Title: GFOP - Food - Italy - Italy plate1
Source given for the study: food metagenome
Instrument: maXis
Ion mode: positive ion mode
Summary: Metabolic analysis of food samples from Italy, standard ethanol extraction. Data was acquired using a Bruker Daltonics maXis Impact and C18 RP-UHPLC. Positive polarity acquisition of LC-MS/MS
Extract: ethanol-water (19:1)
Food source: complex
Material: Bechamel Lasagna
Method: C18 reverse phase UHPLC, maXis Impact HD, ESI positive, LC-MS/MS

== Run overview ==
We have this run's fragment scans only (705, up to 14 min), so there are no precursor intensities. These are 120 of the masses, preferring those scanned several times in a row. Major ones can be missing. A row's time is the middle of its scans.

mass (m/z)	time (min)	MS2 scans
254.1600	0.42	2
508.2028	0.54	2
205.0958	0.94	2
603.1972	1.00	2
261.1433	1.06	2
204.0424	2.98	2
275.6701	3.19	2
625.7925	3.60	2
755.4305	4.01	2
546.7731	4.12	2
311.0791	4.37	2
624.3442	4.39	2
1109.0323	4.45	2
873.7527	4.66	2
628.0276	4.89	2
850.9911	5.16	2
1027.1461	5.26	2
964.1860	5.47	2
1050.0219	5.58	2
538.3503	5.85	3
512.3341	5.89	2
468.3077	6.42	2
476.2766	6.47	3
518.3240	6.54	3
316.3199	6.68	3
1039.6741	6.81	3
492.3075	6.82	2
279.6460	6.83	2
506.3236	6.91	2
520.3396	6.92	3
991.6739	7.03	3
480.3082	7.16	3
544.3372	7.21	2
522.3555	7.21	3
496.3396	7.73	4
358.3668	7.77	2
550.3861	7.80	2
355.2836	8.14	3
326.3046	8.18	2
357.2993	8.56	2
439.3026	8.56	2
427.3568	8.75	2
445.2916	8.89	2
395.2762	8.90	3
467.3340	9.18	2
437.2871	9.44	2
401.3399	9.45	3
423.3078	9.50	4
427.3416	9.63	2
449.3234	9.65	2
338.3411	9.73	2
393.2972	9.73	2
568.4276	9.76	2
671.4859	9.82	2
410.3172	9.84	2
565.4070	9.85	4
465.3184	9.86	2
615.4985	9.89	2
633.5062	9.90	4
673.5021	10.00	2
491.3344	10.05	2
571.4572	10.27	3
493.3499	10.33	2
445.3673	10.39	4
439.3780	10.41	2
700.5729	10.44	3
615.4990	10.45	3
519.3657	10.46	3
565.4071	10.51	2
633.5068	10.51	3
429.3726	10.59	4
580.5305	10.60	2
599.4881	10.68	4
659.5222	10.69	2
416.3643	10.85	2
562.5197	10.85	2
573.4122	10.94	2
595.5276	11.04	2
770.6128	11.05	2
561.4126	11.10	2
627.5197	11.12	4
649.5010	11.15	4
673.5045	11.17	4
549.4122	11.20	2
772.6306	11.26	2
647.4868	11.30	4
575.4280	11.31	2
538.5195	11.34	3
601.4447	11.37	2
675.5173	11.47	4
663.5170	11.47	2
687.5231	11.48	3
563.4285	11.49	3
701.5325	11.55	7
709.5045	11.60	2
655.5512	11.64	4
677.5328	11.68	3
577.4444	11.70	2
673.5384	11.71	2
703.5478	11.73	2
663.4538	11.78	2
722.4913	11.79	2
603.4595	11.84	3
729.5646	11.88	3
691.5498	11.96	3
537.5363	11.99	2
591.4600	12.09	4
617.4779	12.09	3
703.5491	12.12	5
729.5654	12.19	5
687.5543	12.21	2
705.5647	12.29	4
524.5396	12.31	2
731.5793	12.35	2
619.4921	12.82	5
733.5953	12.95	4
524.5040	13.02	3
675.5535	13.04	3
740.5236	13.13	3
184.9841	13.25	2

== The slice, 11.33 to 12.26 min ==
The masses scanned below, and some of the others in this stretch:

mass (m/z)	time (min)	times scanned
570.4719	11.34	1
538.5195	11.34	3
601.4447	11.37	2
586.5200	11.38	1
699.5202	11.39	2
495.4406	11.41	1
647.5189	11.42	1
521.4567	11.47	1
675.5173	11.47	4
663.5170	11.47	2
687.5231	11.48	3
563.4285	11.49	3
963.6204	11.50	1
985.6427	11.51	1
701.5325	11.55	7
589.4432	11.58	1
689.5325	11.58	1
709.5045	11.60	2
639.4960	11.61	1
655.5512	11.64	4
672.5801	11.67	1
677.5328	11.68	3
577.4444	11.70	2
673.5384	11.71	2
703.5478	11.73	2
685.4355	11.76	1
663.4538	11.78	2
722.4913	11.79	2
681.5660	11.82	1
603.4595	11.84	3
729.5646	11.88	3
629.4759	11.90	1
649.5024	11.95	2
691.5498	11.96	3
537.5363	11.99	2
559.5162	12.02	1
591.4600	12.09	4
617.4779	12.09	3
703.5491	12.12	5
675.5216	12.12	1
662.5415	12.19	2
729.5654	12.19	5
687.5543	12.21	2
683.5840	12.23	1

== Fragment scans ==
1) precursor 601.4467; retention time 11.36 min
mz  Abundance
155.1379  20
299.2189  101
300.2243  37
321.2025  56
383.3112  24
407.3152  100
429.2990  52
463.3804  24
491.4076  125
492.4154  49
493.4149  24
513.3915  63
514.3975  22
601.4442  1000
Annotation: Best ion formula, uncertain: C35H62NaO6+.
Peaks:
  m/z 601.4442 precursor
  m/z 513.3915 C33H53O4+
  m/z 491.4076 C31H55O4+
  m/z 407.3152 C25H43O4+

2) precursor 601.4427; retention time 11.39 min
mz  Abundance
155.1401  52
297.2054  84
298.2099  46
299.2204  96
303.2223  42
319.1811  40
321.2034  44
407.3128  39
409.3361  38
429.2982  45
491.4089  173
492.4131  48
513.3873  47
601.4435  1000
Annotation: Best ion formula, uncertain: C35H62NaO6+.
Peaks:
  m/z 601.4435 precursor
  m/z 491.4089 C31H55O4+
  m/z 299.2204 C17H31O4+
  m/z 297.2054 C17H29O4+

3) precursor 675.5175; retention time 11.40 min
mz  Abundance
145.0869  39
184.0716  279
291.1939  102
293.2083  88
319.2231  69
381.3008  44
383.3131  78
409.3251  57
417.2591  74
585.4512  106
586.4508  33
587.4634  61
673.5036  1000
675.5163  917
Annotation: Best ion formula, uncertain: C39H72NaO7+. This scan alone may not settle the call.

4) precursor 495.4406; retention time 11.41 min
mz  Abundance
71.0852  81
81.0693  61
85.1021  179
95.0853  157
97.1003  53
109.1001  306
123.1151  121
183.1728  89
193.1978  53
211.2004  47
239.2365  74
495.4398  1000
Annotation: Best ion formula, uncertain: C31H59O4+.
Peaks:
  m/z 495.4398 precursor
  m/z 239.2365 C16H31O+
  m/z 183.1728 C12H23O+
  m/z 123.1151 C9H15+
  m/z 109.1001 C8H13+
  m/z 97.1003 C7H13+
  m/z 95.0853 C7H11+
  m/z 81.0693 C6H9+
  m/z 71.0852 C5H11+

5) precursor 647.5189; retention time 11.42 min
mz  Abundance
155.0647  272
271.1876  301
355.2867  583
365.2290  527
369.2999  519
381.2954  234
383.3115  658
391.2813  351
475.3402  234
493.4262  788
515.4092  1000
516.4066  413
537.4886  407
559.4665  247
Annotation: Best ion formula, uncertain: C40H71O6+. This scan alone may not settle the call. Estimated probability 0.62.
Peaks:
  m/z 559.4665 C36H63O4+
  m/z 515.4092 C33H55O4+
  m/z 475.3402 C29H47O5+
  m/z 391.2813 C24H39O4+
  m/z 383.3115 C23H43O4+
  m/z 381.2954 C23H41O4+
  m/z 369.2999 C22H41O4+
  m/z 365.2290 C21H33O5+
  m/z 271.1876 C15H27O4+

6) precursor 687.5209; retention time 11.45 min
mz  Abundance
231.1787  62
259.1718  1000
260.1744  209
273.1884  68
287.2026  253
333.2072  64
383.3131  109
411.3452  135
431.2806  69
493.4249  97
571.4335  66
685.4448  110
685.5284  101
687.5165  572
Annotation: Best ion formula, uncertain: C40H72NaO7+. This scan alone may not settle the call.

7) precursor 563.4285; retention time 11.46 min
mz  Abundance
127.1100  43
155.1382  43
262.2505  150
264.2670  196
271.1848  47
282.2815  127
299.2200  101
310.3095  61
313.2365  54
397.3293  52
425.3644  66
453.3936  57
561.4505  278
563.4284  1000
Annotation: Composition C32H60NaO6+; not identified further. This scan alone may not settle the call.

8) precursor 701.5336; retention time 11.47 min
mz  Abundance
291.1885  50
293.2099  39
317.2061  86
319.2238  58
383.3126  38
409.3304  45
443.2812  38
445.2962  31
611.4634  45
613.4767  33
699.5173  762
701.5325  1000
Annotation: Best ion formula, uncertain: C41H74NaO7+. This scan alone may not settle the call.

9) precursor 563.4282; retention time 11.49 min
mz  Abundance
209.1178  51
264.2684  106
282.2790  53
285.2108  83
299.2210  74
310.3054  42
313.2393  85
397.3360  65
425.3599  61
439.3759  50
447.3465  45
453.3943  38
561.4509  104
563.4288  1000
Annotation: Composition C32H60NaO6+; not identified further. This scan alone may not settle the call.

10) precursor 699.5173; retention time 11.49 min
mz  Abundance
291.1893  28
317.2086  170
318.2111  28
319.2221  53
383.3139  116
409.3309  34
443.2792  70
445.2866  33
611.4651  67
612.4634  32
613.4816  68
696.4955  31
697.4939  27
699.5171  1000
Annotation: Best ion formula, uncertain: C41H72NaO7+. Estimated probability 0.69.
Peaks:
  m/z 699.5171 precursor
  m/z 613.4816 C39H65O5+
  m/z 611.4651 C39H63O5+
  m/z 445.2866 C25H42NaO5+
  m/z 409.3309 C25H45O4+
  m/z 383.3139 C23H43O4+
  m/z 291.1893 C16H28NaO3+

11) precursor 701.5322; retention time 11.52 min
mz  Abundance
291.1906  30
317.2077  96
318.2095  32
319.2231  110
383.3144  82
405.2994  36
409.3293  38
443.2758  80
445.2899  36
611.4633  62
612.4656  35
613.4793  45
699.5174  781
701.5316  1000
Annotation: Best ion formula, uncertain: C41H74NaO7+. This scan alone may not settle the call.

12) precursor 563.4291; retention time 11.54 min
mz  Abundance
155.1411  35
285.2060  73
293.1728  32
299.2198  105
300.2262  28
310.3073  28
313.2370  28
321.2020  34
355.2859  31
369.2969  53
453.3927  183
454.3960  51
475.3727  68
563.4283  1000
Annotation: Best ion formula, uncertain: C32H60NaO6+.
Peaks:
  m/z 563.4283 precursor
  m/z 453.3927 C28H53O4+
  m/z 321.2020 C17H30NaO4+
  m/z 313.2370 C18H33O4+
  m/z 299.2198 C17H31O4+
  m/z 293.1728 C17H25O4+
  m/z 285.2060 C16H29O4+
  m/z 155.1411 C10H19O+

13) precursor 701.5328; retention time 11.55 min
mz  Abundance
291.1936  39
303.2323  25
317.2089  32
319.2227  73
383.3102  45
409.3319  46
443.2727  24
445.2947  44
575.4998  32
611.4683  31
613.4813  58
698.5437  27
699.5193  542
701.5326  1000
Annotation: Best ion formula, uncertain: C43H73O7+.

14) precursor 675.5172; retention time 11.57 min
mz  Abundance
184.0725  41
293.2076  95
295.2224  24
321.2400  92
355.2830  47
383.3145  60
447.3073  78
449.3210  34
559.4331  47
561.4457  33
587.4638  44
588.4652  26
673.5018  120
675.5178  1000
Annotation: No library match. Ranked ion formulas (unconfirmed): C41H71O7+ 0.68. The first would be C41H70O7 as [M+H]+. If C41H71O7+: assigned product ions: 587.4638 C37H63O5+, 561.4457 C35H61O5+, 559.4331 C35H59O5+, 449.3210 C27H45O5+, 447.3073 C27H43O5+, 383.3145 C23H43O4+, 355.2830 C21H39O4+, 321.2400 C20H33O3+, 295.2224 C18H31O3+, 293.2076 C18H29O3+.

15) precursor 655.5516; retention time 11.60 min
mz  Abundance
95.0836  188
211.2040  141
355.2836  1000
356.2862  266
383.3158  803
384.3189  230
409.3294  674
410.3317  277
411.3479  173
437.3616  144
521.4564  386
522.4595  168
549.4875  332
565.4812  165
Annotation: Best ion formula, uncertain: C39H75O7+.
Peaks:
  m/z 565.4812 C35H65O5+
  m/z 549.4875 C35H65O4+
  m/z 521.4564 C33H61O4+
  m/z 437.3616 C27H49O4+
  m/z 409.3294 C25H45O4+
  m/z 355.2836 C21H39O4+
  m/z 211.2040 C14H27O+
  m/z 95.0836 C7H11+

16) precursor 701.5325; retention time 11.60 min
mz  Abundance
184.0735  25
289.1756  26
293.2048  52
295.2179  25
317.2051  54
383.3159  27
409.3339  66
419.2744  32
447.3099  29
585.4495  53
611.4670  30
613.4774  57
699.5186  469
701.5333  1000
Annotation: Best ion formula, uncertain: C41H74NaO7+. This scan alone may not settle the call.

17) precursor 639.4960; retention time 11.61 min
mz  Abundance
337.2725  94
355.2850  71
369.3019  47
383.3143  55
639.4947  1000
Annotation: Best ion formula, uncertain: C41H67O5+.
Peaks:
  m/z 639.4947 precursor
  m/z 383.3143 C23H43O4+
  m/z 337.2725 C21H37O3+

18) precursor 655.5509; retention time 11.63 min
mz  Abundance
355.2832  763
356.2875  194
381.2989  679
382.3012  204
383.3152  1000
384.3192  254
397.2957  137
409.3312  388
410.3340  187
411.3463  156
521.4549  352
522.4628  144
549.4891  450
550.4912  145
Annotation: Best ion formula, uncertain: C39H75O7+.
Peaks:
  m/z 521.4549 C33H61O4+
  m/z 411.3463 C25H47O4+
  m/z 409.3312 C25H45O4+
  m/z 383.3152 C23H43O4+
  m/z 381.2989 C23H41O4+
  m/z 355.2832 C21H39O4+

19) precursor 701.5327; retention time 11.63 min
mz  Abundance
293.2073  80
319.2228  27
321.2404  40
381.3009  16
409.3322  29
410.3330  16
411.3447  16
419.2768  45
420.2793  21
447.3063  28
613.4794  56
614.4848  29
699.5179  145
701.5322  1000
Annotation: Best ion formula, uncertain: C41H74NaO7+. Estimated probability 0.59.
Peaks:
  m/z 701.5322 precursor
  m/z 411.3447 C25H47O4+
  m/z 321.2404 C20H33O3+

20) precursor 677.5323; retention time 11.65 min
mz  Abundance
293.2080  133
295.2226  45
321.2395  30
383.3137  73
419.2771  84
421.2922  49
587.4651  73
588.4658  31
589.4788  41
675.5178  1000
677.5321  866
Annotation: Best ion formula, uncertain: C39H74NaO7+.

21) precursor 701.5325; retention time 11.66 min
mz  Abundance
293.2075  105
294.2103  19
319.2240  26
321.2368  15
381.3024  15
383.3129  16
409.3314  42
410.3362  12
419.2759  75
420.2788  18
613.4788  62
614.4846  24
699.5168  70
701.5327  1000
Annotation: Best ion formula, uncertain: C41H74NaO7+.
Peaks:
  m/z 701.5327 precursor
  m/z 321.2368 C18H34NaO3+

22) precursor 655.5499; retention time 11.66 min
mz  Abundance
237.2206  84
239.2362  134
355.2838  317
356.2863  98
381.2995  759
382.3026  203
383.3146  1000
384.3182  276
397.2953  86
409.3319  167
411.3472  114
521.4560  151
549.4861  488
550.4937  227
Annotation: Best ion formula, uncertain: C39H75O7+.
Peaks:
  m/z 549.4861 C35H65O4+
  m/z 521.4560 C33H61O4+
  m/z 383.3146 C23H43O4+
  m/z 381.2995 C23H41O4+
  m/z 355.2838 C21H39O4+
  m/z 239.2362 C16H31O+
  m/z 237.2206 C16H29O+

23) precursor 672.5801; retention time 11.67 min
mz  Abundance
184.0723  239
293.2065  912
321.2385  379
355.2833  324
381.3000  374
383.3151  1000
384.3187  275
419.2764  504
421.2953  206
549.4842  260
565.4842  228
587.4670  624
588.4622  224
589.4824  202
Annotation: Best ion formula, uncertain: C39H78NO7+. This ion alone may not settle the call. Estimated probability 0.52.
Peaks:
  m/z 383.3151 C23H43O4+
  m/z 355.2833 C21H39O4+
  m/z 321.2385 C20H33O3+
  m/z 293.2065 C18H29O3+

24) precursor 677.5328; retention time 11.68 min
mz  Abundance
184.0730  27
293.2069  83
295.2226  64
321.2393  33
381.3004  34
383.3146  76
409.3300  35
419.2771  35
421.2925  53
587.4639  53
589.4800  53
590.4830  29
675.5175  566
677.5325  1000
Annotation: Best ion formula, uncertain: C39H74NaO7+.

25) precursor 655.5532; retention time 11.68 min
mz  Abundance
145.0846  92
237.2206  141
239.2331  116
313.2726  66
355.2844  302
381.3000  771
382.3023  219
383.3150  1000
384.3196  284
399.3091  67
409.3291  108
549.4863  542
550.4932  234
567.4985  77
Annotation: Best ion formula, uncertain: C39H75O7+.
Peaks:
  m/z 549.4863 C35H65O4+
  m/z 409.3291 C25H45O4+
  m/z 399.3091 C23H43O5+
  m/z 383.3150 C23H43O4+
  m/z 313.2726 C19H37O3+
  m/z 239.2331 C16H31O+
  m/z 237.2206 C16H29O+
  m/z 145.0846 C7H13O3+

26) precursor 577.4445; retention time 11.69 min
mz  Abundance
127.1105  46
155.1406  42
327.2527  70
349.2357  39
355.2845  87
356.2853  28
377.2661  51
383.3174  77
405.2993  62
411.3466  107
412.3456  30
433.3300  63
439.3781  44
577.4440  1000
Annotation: C33H62NaO6+; most likely C33H62O6 as [M+Na]+. No structure assigned.

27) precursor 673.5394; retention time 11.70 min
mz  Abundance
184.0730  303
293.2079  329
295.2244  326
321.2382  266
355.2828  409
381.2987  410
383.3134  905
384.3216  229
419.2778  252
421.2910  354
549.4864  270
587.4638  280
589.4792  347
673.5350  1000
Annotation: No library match. Ranked ion formulas (unconfirmed): C42H73O6+ 0.53. The first would be C42H72O6 as [M+H]+. If C42H73O6+: peaks explained: 589.4792 C37H65O5+, 587.4638 C37H63O5+, 549.4864 C35H65O4+, 421.2910 C25H41O5+, 419.2778 C25H39O5+, 383.3134 C23H43O4+, 381.2987 C23H41O4+, 355.2828 C21H39O4+, 321.2382 C20H33O3+, 295.2244 C18H31O3+, 293.2079 C18H29O3+.

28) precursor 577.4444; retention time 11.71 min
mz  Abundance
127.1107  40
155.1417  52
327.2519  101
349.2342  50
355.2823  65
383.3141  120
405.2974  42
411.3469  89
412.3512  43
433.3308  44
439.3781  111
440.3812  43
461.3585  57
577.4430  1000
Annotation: Best ion formula, uncertain: C33H62NaO6+.
Peaks:
  m/z 577.4430 precursor
  m/z 461.3585 C27H50NaO4+
  m/z 439.3781 C27H51O4+
  m/z 411.3469 C25H47O4+
  m/z 405.2974 C23H42NaO4+
  m/z 383.3141 C23H43O4+
  m/z 355.2823 C21H39O4+
  m/z 349.2342 C19H34NaO4+
  m/z 327.2519 C19H35O4+
  m/z 155.1417 C10H19O+
  m/z 127.1107 C8H15O+

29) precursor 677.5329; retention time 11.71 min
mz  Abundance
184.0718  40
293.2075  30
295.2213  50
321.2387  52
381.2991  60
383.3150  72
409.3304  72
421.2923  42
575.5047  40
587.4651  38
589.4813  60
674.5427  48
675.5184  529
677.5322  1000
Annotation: Best ion formula, uncertain: C39H74NaO7+. This ion alone may not settle the call.

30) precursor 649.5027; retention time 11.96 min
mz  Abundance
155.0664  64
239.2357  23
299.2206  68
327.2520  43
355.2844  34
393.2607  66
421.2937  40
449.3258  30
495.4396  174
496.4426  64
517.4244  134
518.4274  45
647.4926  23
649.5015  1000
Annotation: Best ion formula, uncertain: C37H70NaO7+.
Peaks:
  m/z 649.5015 precursor
  m/z 495.4396 C31H59O4+
  m/z 393.2607 C21H38NaO5+
  m/z 327.2520 C19H35O4+
  m/z 299.2206 C17H31O4+
  m/z 239.2357 C16H31O+
  m/z 155.0664 C6H12NaO3+

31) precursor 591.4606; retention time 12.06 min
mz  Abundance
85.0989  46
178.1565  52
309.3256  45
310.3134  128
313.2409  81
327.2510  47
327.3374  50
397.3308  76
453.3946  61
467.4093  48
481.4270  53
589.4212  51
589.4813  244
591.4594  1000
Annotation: Best ion formula, uncertain: C34H64NaO6+. This scan alone may not settle the call.

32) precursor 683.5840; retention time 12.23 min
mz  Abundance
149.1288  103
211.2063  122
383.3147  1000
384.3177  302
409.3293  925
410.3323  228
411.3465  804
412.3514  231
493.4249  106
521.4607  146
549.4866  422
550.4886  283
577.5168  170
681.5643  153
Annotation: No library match. No confident formula.

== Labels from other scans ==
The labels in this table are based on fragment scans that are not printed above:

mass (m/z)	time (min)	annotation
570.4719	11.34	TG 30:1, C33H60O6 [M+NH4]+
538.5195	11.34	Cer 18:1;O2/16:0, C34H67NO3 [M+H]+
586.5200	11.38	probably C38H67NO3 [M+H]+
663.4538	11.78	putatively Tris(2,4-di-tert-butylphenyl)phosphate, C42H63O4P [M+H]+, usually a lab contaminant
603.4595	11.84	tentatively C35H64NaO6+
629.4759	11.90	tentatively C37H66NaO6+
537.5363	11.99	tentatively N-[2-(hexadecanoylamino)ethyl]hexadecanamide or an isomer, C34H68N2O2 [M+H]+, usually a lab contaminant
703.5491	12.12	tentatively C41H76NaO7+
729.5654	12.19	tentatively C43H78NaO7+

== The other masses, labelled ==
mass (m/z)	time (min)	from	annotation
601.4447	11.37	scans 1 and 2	tentatively C35H62NaO6+
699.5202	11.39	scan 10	tentatively C41H72NaO7+
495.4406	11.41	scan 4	tentatively C31H59O4+
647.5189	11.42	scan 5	tentatively C40H71O6+
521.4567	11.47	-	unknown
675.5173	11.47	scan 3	tentatively C39H72NaO7+
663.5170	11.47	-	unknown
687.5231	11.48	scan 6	tentatively C40H72NaO7+
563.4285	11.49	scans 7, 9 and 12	probably C32H60NaO6+
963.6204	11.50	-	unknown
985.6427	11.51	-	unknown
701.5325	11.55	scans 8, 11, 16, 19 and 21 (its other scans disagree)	tentatively C41H74NaO7+
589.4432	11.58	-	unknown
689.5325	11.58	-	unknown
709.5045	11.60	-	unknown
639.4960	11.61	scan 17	tentatively C41H67O5+
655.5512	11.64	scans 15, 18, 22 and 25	tentatively C39H75O7+
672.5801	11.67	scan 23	tentatively C39H78NO7+
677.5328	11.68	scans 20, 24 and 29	tentatively C39H74NaO7+
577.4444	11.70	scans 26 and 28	probably C33H62O6 [M+Na]+
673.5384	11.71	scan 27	unknown
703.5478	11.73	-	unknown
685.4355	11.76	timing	probably [M+Na]+ of the molecule that gives 663.4538 (putatively Tris(2,4-di-tert-butylphenyl)phosphate), usually a lab contaminant
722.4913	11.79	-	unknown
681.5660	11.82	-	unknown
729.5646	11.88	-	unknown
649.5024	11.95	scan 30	tentatively C37H70NaO7+
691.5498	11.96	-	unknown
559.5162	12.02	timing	probably [M+Na]+ of the molecule that gives 537.5363 (tentatively N-[2-(hexadecanoylamino)ethyl]hexadecanamide or an isomer), usually a lab contaminant
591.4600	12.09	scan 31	tentatively C34H64NaO6+
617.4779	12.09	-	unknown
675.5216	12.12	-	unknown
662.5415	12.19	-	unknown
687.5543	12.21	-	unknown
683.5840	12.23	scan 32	unknown

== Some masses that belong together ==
- At 11.78 min, 2 masses probably come from one molecule, putatively Tris(2,4-di-tert-butylphenyl)phosphate (C42H63O4P), usually a lab contaminant: 663.4538 [M+H]+ and 685.4355 [M+Na]+.
- At 11.99 min, 2 masses probably come from one molecule, tentatively N-[2-(hexadecanoylamino)ethyl]hexadecanamide or an isomer (C34H68N2O2), usually a lab contaminant: 537.5363 [M+H]+ and 559.5162 [M+Na]+.